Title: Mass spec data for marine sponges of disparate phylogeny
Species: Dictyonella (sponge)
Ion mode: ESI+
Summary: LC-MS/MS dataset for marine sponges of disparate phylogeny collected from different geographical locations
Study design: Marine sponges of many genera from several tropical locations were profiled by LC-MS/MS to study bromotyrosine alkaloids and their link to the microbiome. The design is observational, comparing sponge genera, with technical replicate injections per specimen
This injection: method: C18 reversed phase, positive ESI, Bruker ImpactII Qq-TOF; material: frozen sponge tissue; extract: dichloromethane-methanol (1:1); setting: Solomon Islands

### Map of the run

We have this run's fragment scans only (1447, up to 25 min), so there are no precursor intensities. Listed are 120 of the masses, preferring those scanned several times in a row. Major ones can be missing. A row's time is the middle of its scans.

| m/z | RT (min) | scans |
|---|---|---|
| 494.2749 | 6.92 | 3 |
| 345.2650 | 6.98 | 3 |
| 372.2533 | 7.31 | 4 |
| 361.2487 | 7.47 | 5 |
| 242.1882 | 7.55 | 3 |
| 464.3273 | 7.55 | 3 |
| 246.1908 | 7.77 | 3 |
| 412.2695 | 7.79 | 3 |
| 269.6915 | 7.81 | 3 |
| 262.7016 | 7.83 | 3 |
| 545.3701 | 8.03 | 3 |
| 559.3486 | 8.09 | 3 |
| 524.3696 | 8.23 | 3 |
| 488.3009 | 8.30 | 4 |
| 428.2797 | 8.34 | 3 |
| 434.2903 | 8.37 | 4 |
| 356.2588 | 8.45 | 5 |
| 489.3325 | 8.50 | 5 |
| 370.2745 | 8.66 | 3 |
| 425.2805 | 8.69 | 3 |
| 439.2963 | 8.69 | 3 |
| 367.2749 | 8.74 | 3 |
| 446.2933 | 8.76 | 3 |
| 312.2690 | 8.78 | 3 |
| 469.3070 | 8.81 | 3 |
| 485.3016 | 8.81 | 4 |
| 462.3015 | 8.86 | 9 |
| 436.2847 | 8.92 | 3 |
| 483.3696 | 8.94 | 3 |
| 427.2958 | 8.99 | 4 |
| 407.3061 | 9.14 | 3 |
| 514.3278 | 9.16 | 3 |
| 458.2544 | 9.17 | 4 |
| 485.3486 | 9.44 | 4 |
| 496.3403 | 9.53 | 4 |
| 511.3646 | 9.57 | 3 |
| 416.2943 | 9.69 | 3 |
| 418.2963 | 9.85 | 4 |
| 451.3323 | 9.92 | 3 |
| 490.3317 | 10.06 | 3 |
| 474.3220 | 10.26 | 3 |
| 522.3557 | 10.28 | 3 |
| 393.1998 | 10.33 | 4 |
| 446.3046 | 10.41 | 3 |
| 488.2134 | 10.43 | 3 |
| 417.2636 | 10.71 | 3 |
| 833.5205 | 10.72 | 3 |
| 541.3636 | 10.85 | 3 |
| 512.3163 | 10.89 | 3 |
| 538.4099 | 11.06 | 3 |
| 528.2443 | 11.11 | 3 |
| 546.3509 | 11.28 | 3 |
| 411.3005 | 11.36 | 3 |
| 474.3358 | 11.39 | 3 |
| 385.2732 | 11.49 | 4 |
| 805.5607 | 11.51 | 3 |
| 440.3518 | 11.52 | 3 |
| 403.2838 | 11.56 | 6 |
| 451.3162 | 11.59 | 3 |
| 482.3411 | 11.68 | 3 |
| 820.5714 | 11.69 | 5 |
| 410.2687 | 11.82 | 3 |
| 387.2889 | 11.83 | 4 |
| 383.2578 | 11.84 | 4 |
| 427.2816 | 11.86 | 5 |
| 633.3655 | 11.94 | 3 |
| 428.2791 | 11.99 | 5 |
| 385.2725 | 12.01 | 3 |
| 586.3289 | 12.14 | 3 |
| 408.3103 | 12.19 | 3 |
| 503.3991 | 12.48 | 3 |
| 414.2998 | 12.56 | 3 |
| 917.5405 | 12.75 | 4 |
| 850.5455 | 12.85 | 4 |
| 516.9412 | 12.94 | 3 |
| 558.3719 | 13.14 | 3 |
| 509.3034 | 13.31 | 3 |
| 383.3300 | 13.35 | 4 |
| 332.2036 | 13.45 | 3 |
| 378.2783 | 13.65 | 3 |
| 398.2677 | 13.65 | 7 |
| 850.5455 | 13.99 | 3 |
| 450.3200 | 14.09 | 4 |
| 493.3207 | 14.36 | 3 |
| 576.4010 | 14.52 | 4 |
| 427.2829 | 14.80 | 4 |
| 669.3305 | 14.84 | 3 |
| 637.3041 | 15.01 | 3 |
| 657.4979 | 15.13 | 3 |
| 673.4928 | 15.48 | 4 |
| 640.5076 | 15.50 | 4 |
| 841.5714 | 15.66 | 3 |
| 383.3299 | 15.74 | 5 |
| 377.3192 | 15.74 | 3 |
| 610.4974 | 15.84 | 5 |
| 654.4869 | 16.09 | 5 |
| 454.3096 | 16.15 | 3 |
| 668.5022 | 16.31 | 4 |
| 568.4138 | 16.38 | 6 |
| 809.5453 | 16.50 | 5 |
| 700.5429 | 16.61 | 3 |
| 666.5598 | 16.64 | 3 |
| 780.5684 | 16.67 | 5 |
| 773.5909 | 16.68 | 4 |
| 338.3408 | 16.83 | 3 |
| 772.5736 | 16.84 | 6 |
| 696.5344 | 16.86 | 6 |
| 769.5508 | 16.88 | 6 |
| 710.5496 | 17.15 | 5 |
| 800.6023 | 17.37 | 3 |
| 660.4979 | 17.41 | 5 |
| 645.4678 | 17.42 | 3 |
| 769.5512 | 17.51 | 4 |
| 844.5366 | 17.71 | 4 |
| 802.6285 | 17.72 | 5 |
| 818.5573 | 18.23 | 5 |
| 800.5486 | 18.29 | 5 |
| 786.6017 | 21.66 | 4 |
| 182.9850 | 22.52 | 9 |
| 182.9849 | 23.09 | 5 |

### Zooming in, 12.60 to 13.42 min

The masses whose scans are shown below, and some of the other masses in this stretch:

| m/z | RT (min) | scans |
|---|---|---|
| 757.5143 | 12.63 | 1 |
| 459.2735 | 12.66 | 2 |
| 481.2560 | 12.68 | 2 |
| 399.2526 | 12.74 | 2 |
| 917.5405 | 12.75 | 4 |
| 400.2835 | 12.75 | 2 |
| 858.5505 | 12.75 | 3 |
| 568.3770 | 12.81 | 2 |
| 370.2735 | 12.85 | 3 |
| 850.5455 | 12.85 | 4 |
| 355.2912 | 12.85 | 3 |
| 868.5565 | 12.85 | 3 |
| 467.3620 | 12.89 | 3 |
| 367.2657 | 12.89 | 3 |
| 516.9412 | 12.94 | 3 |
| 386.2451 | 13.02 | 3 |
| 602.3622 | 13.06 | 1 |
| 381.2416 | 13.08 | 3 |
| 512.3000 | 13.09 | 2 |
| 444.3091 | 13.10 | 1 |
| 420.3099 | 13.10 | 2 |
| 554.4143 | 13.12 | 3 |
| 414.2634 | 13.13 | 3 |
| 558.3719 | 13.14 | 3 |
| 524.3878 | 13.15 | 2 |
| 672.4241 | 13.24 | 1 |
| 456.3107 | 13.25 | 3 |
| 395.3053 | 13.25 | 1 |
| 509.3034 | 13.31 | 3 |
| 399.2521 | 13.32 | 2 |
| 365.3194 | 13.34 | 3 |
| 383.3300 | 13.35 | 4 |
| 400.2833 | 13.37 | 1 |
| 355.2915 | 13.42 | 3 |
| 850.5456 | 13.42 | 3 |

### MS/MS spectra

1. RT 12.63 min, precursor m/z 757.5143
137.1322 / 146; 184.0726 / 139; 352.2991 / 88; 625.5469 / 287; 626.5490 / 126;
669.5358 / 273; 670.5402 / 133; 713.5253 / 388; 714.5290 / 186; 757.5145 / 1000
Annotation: Precursor loses CO2 to 713.5253. No formula scored well. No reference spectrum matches.

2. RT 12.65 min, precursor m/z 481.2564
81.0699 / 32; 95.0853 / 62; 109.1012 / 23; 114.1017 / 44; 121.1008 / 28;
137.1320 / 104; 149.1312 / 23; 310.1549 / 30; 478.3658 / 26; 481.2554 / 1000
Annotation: Ion C27H38NaO6+, likely [M+Na]+ of C27H38O6; structure open. This ion alone may not settle the call. Estimated probability 0.79.
Annotated peaks:
- 81.0699: C6H9+
- 95.0853: C7H11+
- 109.1012: C8H13+
- 121.1008: C9H13+
- 149.1312: C11H17+
- 481.2554: C27H38NaO6+ (precursor)

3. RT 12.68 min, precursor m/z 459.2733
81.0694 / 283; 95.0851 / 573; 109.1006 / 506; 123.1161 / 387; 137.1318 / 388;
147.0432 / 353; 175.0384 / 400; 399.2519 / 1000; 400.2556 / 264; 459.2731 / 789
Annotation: Comes out with scan 2, and together they fit one molecule, C27H38O6, as [M+Na]+ there and [M+H]+ here. So this ion is probably C27H39O6+.
Annotated peaks:
- 81.0694: C6H9+
- 95.0851: C7H11+
- 109.1006: C8H13+
- 123.1161: C9H15+
- 147.0432: C9H7O2+
- 175.0384: C10H7O3+
- 399.2519: C25H35O4+ (loss of C2H4O2)
- 459.2731: C27H39O6+ (precursor)

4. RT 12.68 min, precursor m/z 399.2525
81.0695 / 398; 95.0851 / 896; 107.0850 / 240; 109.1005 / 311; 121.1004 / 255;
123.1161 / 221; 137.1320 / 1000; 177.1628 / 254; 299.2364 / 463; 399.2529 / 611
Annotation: Composition C25H35O4+; not identified further. Estimated probability 1.00.
Candidates, with the chance of each:
- manoalide, CC(=CCCC1=CCC(C2=CC(=O)OC2O)OC1O)CCC1=C(C)CCCC1(C)C as [M+H-H2O]+ 17%
- CC(=CCCC(C=O)=CCC(O)C1=CC(=O)OC1O)CCC1=C(C)CCCC1(C)C as [M+H-H2O]+ 4%
- CC(=CCCC1=CCC2OC1OC1OC(=O)C=C21)CCC1=C(C)CCCC1(C)C as [M+H]+ 4%
- CC(C)=CCCC(C)=CCCC(C)=CCCC1=CCC2OC1OC1OC(=O)C=C21 as [M+H]+ 3%
- not listed 72%
Annotated peaks:
- 81.0695: C6H9+
- 95.0851: C7H11+
- 107.0850: C8H11+
- 109.1005: C8H13+
- 121.1004: C9H13+
- 123.1161: C9H15+
- 177.1628: C13H21+
- 299.2364: C21H31O+ (loss of C4H4O3)
- 399.2529: C25H35O4+ (precursor)

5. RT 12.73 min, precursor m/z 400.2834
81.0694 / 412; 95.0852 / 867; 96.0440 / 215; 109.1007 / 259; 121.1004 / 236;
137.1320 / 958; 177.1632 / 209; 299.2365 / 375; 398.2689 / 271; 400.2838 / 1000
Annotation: Ion formula probably C25H38NO3+. Estimated probability 0.87.
Annotated peaks:
- 81.0694: C6H9+
- 95.0852: C7H11+
- 96.0440: C5H6NO+
- 109.1007: C8H13+
- 121.1004: C9H13+
- 177.1632: C13H21+
- 299.2365: C21H31O+ (loss of C4H7NO2)
- 400.2838: C25H38NO3+ (precursor)

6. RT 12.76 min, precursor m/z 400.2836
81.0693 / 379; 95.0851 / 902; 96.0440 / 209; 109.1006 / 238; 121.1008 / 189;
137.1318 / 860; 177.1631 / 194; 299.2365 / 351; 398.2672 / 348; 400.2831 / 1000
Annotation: Ion formula probably C25H38NO3+. Estimated probability 0.87.
Annotated peaks:
- 81.0693: C6H9+
- 95.0851: C7H11+
- 96.0440: C5H6NO+
- 109.1006: C8H13+
- 121.1008: C9H13+
- 177.1631: C13H21+
- 299.2365: C21H31O+ (loss of C4H7NO2)
- 400.2831: C25H38NO3+ (precursor)

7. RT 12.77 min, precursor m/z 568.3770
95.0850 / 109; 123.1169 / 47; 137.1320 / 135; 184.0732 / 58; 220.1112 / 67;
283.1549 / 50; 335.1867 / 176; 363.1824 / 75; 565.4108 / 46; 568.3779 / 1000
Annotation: By mass alone: 123.1169 C9H15+. No formula scored well. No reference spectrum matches.

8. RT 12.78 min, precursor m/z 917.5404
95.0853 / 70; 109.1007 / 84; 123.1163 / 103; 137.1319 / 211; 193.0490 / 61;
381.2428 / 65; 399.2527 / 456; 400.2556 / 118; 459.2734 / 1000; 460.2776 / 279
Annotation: Comes out with scan 2, and the two masses fit one molecule, C27H38O6, as [M+Na]+ there and [2M+H]+ here. From this scan alone: Possibly a dimer of the ion at 459.2734. By mass alone: 123.1163 C9H15+, 109.1007 C8H13+, 95.0853 C7H11+. No formula scored well. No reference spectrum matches.

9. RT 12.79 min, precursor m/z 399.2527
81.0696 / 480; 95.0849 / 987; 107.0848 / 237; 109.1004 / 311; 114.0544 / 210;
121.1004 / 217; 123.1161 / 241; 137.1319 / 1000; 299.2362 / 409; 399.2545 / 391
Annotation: Composition C25H35O4+; not identified further. Estimated probability 1.00. Class: Prenol lipids.
Candidates, with the chance of each:
- manoalide, CC(=CCCC1=CCC(C2=CC(=O)OC2O)OC1O)CCC1=C(C)CCCC1(C)C as [M+H-H2O]+ 17%
- CC(=CCCC(C=O)=CCC(O)C1=CC(=O)OC1O)CCC1=C(C)CCCC1(C)C as [M+H-H2O]+ 4%
- CC(=CCCC1=CCC2OC1OC1OC(=O)C=C21)CCC1=C(C)CCCC1(C)C as [M+H]+ 4%
- CC(C)=CCCC(C)=CCCC(C)=CCCC1=CCC2OC1OC1OC(=O)C=C21 as [M+H]+ 3%
- not listed 72%
Annotated peaks:
- 81.0696: C6H9+
- 95.0849: C7H11+
- 107.0848: C8H11+
- 109.1004: C8H13+
- 121.1004: C9H13+
- 123.1161: C9H15+
- 299.2362: C21H31O+ (loss of C4H4O3)
- 399.2545: C25H35O4+ (precursor)

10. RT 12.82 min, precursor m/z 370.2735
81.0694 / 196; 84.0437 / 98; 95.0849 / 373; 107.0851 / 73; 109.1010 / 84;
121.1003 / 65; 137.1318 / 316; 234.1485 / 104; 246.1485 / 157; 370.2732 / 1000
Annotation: Composition C24H36NO2+; not identified further. Estimated probability 1.00.
Annotated peaks:
- 81.0694: C6H9+
- 84.0437: C4H6NO+
- 95.0849: C7H11+
- 107.0851: C8H11+
- 109.1010: C8H13+
- 121.1003: C9H13+
- 234.1485: C14H20NO2+ (loss of C10H16)
- 246.1485: C15H20NO2+ (loss of C9H16)
- 370.2732: C24H36NO2+ (precursor)

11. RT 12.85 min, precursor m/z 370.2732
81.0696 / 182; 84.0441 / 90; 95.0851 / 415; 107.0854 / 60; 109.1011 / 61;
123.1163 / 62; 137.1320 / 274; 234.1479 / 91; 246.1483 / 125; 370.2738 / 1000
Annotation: Composition C24H36NO2+; not identified further. Estimated probability 1.00.
Annotated peaks:
- 81.0696: C6H9+
- 84.0441: C4H6NO+
- 95.0851: C7H11+
- 107.0854: C8H11+
- 109.1011: C8H13+
- 123.1163: C9H15+
- 234.1479: C14H20NO2+ (loss of C10H16)
- 246.1483: C15H20NO2+ (loss of C9H16)
- 370.2738: C24H36NO2+ (precursor)

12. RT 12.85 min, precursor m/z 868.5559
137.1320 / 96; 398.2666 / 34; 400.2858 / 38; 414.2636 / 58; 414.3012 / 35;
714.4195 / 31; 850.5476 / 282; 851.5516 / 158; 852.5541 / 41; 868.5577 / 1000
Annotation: Precursor loses H2O to 850.5476. No formula scored well. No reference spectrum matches.

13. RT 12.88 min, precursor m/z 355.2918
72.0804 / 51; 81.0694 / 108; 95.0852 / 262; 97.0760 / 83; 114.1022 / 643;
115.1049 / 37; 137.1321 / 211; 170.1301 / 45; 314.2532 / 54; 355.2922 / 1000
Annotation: By mass alone: 97.0760 C5H9N2+, 95.0852 C7H11+, 81.0694 C6H9+, 72.0804 C4H10N+. No formula scored well. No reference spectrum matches.

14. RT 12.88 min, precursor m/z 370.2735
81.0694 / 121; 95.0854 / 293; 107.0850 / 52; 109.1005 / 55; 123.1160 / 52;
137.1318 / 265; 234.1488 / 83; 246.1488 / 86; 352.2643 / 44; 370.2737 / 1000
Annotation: Composition C24H36NO2+; not identified further. Estimated probability 1.00.
Annotated peaks:
- 81.0694: C6H9+
- 95.0854: C7H11+
- 107.0850: C8H11+
- 109.1005: C8H13+
- 123.1160: C9H15+
- 234.1488: C14H20NO2+ (loss of C10H16)
- 246.1488: C15H20NO2+ (loss of C9H16)
- 352.2643: C24H34NO+ (loss of H2O)

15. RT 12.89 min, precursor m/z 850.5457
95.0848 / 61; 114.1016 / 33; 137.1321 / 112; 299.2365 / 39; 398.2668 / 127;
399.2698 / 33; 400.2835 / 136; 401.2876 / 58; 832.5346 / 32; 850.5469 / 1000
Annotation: Precursor loses H2O to 832.5346. By mass alone: 114.1016 C5H12N3+. No formula scored well. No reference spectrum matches.

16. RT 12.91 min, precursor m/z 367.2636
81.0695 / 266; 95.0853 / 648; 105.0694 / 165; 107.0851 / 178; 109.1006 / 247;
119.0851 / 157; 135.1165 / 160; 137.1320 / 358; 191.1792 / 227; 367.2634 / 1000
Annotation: Ion formula probably C25H35O2+. This ion alone may not settle the call. Estimated probability 0.86.
Annotated peaks:
- 81.0695: C6H9+
- 95.0853: C7H11+
- 105.0694: C8H9+
- 107.0851: C8H11+
- 109.1006: C8H13+
- 119.0851: C9H11+
- 135.1165: C10H15+
- 191.1792: C14H23+ (loss of C11H12O2)
- 367.2634: C25H35O2+ (precursor)

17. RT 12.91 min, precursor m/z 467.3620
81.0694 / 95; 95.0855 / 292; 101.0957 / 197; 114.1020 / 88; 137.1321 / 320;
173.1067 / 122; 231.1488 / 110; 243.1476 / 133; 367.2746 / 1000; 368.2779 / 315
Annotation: By mass alone: 95.0855 C7H11+, 81.0694 C6H9+. No formula scored well. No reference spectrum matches.

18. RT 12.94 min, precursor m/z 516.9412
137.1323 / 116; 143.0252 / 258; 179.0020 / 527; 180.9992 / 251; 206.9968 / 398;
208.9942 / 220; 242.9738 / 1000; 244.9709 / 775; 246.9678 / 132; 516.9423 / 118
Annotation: No formula scored well. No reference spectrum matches.

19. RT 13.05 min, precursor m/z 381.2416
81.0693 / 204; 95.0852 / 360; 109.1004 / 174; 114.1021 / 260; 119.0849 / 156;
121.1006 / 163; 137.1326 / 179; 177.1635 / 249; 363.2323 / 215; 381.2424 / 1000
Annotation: Composition C25H33O3+; not identified further. Estimated probability 0.95.
Annotated peaks:
- 81.0693: C6H9+
- 95.0852: C7H11+
- 109.1004: C8H13+
- 119.0849: C9H11+
- 121.1006: C9H13+
- 177.1635: C13H21+
- 363.2323: C25H31O2+ (loss of H2O)
- 381.2424: C25H33O3+ (precursor)

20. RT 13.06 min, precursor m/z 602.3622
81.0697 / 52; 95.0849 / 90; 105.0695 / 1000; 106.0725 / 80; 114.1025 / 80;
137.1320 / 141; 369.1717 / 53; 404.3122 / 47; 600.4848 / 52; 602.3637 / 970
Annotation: By mass alone: 105.0695 C8H9+, 81.0697 C6H9+. No formula scored well. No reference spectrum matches.

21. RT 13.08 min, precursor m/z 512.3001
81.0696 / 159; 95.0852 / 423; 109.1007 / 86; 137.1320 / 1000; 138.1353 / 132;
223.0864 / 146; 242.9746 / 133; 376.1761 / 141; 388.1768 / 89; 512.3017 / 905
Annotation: By mass alone: 109.1007 C8H13+, 95.0852 C7H11+, 81.0696 C6H9+. Tentative formulas, best first: C27H46NO6S+, score 0.21. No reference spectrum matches.

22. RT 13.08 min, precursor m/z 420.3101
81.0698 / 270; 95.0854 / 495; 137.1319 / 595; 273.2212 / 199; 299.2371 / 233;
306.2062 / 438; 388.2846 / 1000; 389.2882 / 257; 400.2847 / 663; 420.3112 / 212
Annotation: Composition C25H42NO4+; not identified further. Estimated probability 0.90.
Annotated peaks:
- 81.0698: C6H9+
- 95.0854: C7H11+
- 273.2212: C19H29O+ (loss of C6H13NO3)
- 299.2371: C21H31O+ (loss of C4H11NO3)
- 306.2062: C18H28NO3+ (loss of C7H14O)
- 388.2846: C24H38NO3+ (loss of CH4O)
- 420.3112: C25H42NO4+ (precursor)

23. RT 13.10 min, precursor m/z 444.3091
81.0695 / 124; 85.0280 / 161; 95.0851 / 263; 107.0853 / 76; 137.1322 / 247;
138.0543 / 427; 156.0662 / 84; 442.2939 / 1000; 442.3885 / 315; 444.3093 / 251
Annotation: By mass alone: 107.0853 C8H11+, 95.0851 C7H11+, 85.0280 C4H5O2+, 81.0695 C6H9+. No formula scored well. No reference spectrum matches.

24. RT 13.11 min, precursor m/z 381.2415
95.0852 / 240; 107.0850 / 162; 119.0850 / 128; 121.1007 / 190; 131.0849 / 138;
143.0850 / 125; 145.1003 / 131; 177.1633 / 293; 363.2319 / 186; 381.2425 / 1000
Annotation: Ion formula probably C25H33O3+. Estimated probability 0.84.
Annotated peaks:
- 95.0852: C7H11+
- 107.0850: C8H11+
- 119.0850: C9H11+
- 121.1007: C9H13+
- 131.0849: C10H11+
- 143.0850: C11H11+
- 145.1003: C11H13+
- 177.1633: C13H21+
- 363.2319: C25H31O2+ (loss of H2O)
- 381.2425: C25H33O3+ (precursor)

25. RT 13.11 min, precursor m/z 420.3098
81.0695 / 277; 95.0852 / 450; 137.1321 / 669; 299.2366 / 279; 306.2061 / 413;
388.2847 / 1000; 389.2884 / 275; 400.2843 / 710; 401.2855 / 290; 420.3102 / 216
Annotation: Composition C25H42NO4+; not identified further. Estimated probability 0.90.
Annotated peaks:
- 81.0695: C6H9+
- 95.0852: C7H11+
- 299.2366: C21H31O+ (loss of C4H11NO3)
- 306.2061: C18H28NO3+ (loss of C7H14O)
- 388.2847: C24H38NO3+ (loss of CH4O)
- 420.3102: C25H42NO4+ (precursor)

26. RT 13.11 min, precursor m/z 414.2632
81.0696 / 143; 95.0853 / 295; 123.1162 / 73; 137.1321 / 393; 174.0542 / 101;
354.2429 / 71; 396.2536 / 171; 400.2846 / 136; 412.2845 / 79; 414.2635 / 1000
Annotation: Composition C25H36NO4+; not identified further. Estimated probability 0.99.
Annotated peaks:
- 81.0696: C6H9+
- 95.0853: C7H11+
- 123.1162: C9H15+
- 174.0542: C10H8NO2+
- 354.2429: C23H32NO2+ (loss of C2H4O2)
- 396.2536: C25H34NO3+ (loss of H2O)
- 414.2635: C25H36NO4+ (precursor)

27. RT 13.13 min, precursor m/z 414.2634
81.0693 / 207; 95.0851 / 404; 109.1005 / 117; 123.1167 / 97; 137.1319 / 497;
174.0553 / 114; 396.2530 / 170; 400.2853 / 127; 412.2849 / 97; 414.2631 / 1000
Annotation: Composition C25H36NO4+; not identified further. Estimated probability 0.99.
Annotated peaks:
- 81.0693: C6H9+
- 95.0851: C7H11+
- 109.1005: C8H13+
- 123.1167: C9H15+
- 174.0553: C10H8NO2+
- 396.2530: C25H34NO3+ (loss of H2O)
- 414.2631: C25H36NO4+ (precursor)

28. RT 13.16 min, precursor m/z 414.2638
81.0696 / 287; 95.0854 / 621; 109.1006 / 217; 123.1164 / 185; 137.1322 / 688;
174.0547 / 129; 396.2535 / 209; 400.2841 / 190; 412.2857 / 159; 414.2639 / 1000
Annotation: Composition C25H36NO4+; not identified further. Estimated probability 0.99.
Annotated peaks:
- 81.0696: C6H9+
- 95.0854: C7H11+
- 109.1006: C8H13+
- 123.1164: C9H15+
- 174.0547: C10H8NO2+
- 396.2535: C25H34NO3+ (loss of H2O)
- 414.2639: C25H36NO4+ (precursor)

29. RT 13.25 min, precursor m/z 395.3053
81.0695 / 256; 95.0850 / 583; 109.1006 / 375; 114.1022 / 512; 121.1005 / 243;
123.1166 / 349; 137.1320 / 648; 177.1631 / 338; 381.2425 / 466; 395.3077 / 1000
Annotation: By mass alone: 123.1166 C9H15+, 95.0850 C7H11+, 81.0695 C6H9+. No formula scored well. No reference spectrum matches.

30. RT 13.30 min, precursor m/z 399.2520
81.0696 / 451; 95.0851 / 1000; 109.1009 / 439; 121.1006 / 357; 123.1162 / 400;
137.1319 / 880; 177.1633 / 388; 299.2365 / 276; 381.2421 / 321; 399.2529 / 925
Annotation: Composition C25H35O4+; not identified further. Estimated probability 1.00. Class: Prenol lipids.
Annotated peaks:
- 81.0696: C6H9+
- 95.0851: C7H11+
- 109.1009: C8H13+
- 121.1006: C9H13+
- 123.1162: C9H15+
- 177.1633: C13H21+
- 299.2365: C21H31O+ (loss of C4H4O3)
- 381.2421: C25H33O3+ (loss of H2O)
- 399.2529: C25H35O4+ (precursor)

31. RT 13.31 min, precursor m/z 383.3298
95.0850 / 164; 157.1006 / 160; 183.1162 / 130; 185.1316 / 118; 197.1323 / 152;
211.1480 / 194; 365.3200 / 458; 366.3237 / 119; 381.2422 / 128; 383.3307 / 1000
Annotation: Composition C27H43O+; not identified further. Estimated probability 1.00. Class: Steroids and steroid derivatives.
Candidates, with the chance of each:
- CC(C)CCCC(C)C1CC=C2C3=C(CCC21C)C1(C)CCC(O)CC1=CC3 as [M+H]+ 8%
- CC(C)CCCC(C)C1CCC2C3C(O)C=C4CC(O)CCC4(C)C3CC(O)C12C as [M+H-2H2O]+ 6%
- not listed 86%
Annotated peaks:
- 95.0850: C7H11+
- 157.1006: C12H13+
- 183.1162: C14H15+
- 185.1316: C14H17+ (loss of C13H26O)
- 197.1323: C15H17+ (loss of C12H26O)
- 211.1480: C16H19+ (loss of C11H24O)
- 365.3200: C27H41+ (loss of H2O)
- 383.3307: C27H43O+ (precursor)

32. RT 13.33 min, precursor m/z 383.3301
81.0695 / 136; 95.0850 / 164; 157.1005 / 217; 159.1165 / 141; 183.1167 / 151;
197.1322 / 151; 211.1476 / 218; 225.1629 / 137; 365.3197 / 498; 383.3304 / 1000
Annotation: Composition C27H43O+; not identified further. Estimated probability 1.00. Class: Steroids and steroid derivatives.
Annotated peaks:
- 81.0695: C6H9+
- 95.0850: C7H11+
- 157.1005: C12H13+
- 159.1165: C12H15+
- 183.1167: C14H15+
- 197.1322: C15H17+ (loss of C12H26O)
- 211.1476: C16H19+ (loss of C11H24O)
- 225.1629: C17H21+ (loss of C10H22O)
- 365.3197: C27H41+ (loss of H2O)
- 383.3304: C27H43O+ (precursor)

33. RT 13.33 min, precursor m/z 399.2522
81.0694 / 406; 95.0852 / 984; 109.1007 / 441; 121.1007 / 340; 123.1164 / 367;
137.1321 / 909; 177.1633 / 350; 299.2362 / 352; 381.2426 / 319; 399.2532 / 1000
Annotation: Composition C25H35O4+; not identified further. Estimated probability 1.00. Class: Prenol lipids.
Annotated peaks:
- 81.0694: C6H9+
- 95.0852: C7H11+
- 109.1007: C8H13+
- 121.1007: C9H13+
- 123.1164: C9H15+
- 177.1633: C13H21+
- 299.2362: C21H31O+ (loss of C4H4O3)
- 381.2426: C25H33O3+ (loss of H2O)
- 399.2532: C25H35O4+ (precursor)

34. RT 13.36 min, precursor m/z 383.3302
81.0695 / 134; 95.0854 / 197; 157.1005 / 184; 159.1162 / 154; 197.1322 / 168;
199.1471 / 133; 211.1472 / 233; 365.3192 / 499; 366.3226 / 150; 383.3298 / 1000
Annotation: Composition C27H43O+; not identified further. Estimated probability 1.00. Class: Steroids and steroid derivatives.
Annotated peaks:
- 81.0695: C6H9+
- 95.0854: C7H11+
- 157.1005: C12H13+
- 159.1162: C12H15+
- 197.1322: C15H17+ (loss of C12H26O)
- 199.1471: C15H19+ (loss of C12H24O)
- 211.1472: C16H19+ (loss of C11H24O)
- 365.3192: C27H41+ (loss of H2O)
- 383.3298: C27H43O+ (precursor)

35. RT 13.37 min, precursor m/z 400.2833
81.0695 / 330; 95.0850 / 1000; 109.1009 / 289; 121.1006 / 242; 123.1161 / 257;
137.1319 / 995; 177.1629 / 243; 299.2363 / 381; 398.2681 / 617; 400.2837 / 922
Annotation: Ion formula probably C25H38NO3+. Estimated probability 0.87.
Annotated peaks:
- 81.0695: C6H9+
- 95.0850: C7H11+
- 109.1009: C8H13+
- 121.1006: C9H13+
- 123.1161: C9H15+
- 177.1629: C13H21+
- 299.2363: C21H31O+ (loss of C4H7NO2)
- 400.2837: C25H38NO3+ (precursor)

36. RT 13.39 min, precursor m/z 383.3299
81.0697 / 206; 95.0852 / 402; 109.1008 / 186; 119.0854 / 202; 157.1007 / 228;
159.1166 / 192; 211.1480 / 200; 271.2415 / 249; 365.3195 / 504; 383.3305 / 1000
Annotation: Composition C27H43O+; not identified further. Estimated probability 1.00. Class: Steroids and steroid derivatives.
Annotated peaks:
- 81.0697: C6H9+
- 95.0852: C7H11+
- 109.1008: C8H13+
- 119.0854: C9H11+
- 157.1007: C12H13+
- 159.1166: C12H15+
- 211.1480: C16H19+ (loss of C11H24O)
- 271.2415: C20H31+ (loss of C7H12O)
- 365.3195: C27H41+ (loss of H2O)
- 383.3305: C27H43O+ (precursor)

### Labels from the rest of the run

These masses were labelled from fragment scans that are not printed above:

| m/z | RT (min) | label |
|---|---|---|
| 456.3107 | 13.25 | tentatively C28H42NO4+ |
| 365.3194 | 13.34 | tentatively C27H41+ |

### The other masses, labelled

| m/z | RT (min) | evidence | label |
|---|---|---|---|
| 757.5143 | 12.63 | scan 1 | not assigned |
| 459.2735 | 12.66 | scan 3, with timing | probably [M+H]+ of the molecule that gives 481.2560 (C27H38O6) |
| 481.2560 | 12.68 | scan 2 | probably C27H38O6 [M+Na]+ |
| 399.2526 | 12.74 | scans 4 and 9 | C25H35O4+ |
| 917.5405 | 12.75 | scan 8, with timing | probably [2M+H]+ of the molecule that gives 481.2560 (C27H38O6) |
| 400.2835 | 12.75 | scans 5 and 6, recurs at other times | tentatively C25H38NO3+ (perhaps background, or a peak's tail) |
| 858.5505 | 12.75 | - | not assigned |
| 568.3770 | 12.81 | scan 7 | not assigned |
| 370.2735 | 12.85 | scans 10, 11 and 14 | C24H36NO2+ |
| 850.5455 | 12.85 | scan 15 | not assigned |
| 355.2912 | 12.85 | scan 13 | not assigned |
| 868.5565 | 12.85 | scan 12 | not assigned |
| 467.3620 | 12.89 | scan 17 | not assigned |
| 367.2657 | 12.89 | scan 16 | tentatively C25H35O2+ |
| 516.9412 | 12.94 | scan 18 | not assigned |
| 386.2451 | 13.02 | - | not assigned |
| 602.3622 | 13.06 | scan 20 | not assigned |
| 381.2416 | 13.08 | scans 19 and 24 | C25H33O3+ |
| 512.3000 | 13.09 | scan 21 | not assigned |
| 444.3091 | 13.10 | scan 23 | not assigned |
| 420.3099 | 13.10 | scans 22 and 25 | C25H42NO4+ |
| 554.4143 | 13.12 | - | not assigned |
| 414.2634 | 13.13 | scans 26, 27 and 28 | C25H36NO4+ |
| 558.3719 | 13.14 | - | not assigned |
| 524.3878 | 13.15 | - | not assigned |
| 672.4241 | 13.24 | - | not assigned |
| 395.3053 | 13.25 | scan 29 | not assigned |
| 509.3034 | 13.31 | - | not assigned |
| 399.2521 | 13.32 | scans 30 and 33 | C25H35O4+ |
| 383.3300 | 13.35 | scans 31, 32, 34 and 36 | C27H43O+ |
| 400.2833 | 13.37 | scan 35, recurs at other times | tentatively C25H38NO3+ (perhaps background, or a peak's tail) |
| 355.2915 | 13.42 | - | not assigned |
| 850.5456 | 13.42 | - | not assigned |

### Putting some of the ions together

- At 12.68 min, 3 masses probably come from one molecule, C27H38O6: 481.2560 [M+Na]+, 459.2735 [M+H]+ and 917.5405 [2M+H]+.